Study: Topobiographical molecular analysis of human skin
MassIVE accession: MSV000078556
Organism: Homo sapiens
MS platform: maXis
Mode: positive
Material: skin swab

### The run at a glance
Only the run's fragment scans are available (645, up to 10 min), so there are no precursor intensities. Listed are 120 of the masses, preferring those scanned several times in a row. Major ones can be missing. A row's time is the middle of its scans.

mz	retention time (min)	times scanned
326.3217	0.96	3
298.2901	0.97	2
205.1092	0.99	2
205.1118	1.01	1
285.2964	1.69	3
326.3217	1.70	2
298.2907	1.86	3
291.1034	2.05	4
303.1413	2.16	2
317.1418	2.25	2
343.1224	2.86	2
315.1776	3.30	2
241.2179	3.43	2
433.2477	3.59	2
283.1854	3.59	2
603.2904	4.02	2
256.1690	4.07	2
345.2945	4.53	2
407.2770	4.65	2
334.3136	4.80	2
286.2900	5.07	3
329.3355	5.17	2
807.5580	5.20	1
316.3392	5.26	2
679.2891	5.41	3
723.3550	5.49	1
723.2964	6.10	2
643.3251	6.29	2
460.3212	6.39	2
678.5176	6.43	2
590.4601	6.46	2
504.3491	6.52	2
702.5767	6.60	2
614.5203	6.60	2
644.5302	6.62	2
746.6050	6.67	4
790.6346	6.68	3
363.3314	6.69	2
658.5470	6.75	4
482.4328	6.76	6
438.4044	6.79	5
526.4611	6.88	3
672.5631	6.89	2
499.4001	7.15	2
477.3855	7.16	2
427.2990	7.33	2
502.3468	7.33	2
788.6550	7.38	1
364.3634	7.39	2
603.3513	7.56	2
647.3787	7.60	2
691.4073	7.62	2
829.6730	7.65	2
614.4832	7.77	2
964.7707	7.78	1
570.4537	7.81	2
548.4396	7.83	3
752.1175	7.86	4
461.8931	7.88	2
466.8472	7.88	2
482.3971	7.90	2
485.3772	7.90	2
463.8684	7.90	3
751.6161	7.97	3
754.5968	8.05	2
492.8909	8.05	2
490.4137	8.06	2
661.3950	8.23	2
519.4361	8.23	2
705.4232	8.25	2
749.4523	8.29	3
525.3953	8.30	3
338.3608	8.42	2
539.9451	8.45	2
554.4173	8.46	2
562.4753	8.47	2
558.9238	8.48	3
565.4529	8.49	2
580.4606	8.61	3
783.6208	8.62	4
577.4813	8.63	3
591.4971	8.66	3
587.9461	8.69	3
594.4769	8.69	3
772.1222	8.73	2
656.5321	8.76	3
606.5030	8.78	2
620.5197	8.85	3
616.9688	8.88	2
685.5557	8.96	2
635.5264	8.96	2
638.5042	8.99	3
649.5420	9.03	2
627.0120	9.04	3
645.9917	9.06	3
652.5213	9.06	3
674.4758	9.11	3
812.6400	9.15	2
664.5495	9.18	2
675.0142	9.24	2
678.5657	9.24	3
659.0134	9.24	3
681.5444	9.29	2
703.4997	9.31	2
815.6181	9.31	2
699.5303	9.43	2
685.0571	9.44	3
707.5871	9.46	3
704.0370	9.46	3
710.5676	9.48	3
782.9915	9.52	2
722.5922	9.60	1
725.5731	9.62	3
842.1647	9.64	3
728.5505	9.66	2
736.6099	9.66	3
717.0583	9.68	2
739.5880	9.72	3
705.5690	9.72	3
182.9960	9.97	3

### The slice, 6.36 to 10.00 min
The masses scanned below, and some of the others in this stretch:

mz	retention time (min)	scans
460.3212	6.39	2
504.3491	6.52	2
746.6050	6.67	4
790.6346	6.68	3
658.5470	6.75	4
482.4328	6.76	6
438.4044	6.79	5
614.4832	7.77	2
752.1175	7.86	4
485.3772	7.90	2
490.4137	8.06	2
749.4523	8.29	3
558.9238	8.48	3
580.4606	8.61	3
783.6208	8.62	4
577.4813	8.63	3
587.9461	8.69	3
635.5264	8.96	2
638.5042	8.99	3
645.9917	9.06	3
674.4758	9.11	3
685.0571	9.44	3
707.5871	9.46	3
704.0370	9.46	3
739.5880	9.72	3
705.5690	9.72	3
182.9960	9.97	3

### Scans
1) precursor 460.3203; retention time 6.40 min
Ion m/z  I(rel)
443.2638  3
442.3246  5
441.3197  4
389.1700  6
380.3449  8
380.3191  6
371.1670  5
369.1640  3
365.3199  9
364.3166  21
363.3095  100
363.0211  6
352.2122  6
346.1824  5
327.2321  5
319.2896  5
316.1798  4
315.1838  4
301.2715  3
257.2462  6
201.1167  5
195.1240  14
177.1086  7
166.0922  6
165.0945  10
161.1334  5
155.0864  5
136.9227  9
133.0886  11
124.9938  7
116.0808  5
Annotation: Best ion formula, uncertain: C22H47NNaO7+. Another ion of the same compound would help confirm this. (p = 0.59).
Annotated peaks: m/z 364.3166 C21H43NNaO2+ | m/z 363.3095 C20H43O5+ | m/z 346.1824 C14H29NNaO7+ | m/z 257.2462 C16H33O2+ | m/z 161.1334 C12H17+ | m/z 155.0864 C12H11+

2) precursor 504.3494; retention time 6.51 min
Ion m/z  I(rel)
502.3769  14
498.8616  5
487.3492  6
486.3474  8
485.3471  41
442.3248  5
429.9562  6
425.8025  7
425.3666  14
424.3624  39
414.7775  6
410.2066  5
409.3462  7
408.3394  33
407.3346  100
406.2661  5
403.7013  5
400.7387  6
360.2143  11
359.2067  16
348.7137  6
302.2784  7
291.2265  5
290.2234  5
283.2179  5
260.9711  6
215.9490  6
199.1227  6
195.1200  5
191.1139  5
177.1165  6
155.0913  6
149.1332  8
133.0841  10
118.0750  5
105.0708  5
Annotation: Best ion formula, uncertain: C24H51NNaO8+. Another ion of the same compound would help confirm this.

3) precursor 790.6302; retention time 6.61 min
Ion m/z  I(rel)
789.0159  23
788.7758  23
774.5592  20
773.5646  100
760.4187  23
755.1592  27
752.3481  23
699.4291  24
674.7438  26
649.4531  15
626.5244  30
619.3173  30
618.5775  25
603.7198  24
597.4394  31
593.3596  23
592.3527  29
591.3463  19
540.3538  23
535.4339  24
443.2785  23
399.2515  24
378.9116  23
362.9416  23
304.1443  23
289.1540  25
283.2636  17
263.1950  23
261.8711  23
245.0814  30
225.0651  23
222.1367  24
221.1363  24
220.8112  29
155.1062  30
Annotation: Best ion formula, uncertain: C44H89NO8P+. This scan alone may not settle the call.

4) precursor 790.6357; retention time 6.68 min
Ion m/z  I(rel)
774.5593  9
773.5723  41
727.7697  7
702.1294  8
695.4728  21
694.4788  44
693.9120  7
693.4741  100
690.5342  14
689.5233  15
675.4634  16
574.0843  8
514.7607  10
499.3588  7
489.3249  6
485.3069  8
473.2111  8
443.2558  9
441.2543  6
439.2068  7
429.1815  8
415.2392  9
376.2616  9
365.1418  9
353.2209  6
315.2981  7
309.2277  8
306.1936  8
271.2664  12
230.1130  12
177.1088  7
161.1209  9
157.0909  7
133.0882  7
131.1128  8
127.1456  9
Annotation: Best ion formula, uncertain: C44H89NO8P+. This scan alone may not settle the call.

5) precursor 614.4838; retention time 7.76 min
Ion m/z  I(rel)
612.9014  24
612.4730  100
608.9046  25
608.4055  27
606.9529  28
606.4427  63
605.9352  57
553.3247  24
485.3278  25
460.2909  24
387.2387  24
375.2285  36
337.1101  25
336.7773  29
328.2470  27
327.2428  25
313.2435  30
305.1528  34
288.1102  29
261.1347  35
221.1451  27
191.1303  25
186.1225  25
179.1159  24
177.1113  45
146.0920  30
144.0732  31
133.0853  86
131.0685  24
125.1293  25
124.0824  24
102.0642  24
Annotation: Best ion formula, uncertain: C31H68NO10+.

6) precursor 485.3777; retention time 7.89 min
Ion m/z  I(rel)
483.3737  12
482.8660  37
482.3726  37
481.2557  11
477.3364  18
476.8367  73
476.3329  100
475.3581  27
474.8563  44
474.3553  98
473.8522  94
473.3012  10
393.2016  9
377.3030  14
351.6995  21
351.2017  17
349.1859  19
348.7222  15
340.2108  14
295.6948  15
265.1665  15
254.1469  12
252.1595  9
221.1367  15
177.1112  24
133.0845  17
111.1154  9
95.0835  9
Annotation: Best ion formula, uncertain: C26H54NaO6+. Another ion of the same compound would help confirm this. Much of the strong signal is not assigned to this ion.

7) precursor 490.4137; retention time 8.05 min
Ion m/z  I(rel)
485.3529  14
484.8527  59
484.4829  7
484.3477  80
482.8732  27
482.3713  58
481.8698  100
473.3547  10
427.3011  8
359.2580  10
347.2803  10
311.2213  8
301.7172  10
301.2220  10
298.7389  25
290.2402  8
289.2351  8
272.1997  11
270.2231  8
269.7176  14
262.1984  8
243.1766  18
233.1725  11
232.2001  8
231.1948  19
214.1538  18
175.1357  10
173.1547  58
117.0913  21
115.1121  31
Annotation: Best ion formula, uncertain: C27H56NO6+. This scan alone may not settle the call. Much of the strong signal is not assigned to this ion.

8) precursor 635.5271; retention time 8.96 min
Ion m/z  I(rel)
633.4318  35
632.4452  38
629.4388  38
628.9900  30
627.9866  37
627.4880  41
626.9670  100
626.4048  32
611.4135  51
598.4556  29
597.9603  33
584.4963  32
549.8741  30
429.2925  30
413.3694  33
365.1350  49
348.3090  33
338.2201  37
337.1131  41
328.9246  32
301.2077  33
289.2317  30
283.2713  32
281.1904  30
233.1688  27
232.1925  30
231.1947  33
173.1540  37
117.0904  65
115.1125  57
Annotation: Best ion formula, uncertain: C39H71O6+. This scan alone may not settle the call.

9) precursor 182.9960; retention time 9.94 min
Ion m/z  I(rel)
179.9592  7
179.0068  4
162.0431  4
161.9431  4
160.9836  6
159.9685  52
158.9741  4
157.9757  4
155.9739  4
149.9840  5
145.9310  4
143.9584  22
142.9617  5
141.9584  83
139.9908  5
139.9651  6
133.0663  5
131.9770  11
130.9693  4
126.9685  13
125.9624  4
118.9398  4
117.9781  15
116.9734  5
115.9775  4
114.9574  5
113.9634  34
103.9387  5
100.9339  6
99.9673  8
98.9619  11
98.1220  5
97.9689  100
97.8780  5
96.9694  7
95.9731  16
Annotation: Likely inorganic or metal-containing ion. (p = 0.80)

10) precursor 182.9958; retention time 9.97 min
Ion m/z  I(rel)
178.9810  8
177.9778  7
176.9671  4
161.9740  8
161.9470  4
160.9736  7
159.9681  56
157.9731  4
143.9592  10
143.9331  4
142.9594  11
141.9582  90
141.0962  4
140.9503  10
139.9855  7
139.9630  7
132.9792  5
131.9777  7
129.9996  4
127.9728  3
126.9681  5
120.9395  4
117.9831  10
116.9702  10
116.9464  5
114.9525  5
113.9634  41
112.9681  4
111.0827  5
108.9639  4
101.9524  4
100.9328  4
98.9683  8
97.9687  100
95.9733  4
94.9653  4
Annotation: Likely inorganic or metal-containing ion. (p = 0.80)

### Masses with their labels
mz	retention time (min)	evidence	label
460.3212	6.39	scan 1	tentatively C22H47NNaO7+
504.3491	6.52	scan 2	tentatively C24H51NNaO8+
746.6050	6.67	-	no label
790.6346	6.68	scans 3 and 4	tentatively C44H89NO8P+
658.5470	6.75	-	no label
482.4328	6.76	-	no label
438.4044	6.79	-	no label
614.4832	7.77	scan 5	tentatively C31H68NO10+, in a PEG-type series, so probably a contaminant
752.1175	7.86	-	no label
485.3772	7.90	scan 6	tentatively C26H54NaO6+ (the spectrum may be mixed)
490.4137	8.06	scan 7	tentatively C27H56NO6+ (the spectrum may be mixed)
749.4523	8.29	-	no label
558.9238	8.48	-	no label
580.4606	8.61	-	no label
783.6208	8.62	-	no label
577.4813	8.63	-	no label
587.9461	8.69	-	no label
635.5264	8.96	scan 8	tentatively C39H71O6+
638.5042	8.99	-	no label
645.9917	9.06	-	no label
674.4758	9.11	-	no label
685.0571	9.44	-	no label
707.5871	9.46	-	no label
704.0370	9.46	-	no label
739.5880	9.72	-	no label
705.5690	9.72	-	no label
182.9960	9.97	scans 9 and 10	probably an inorganic or metal-containing ion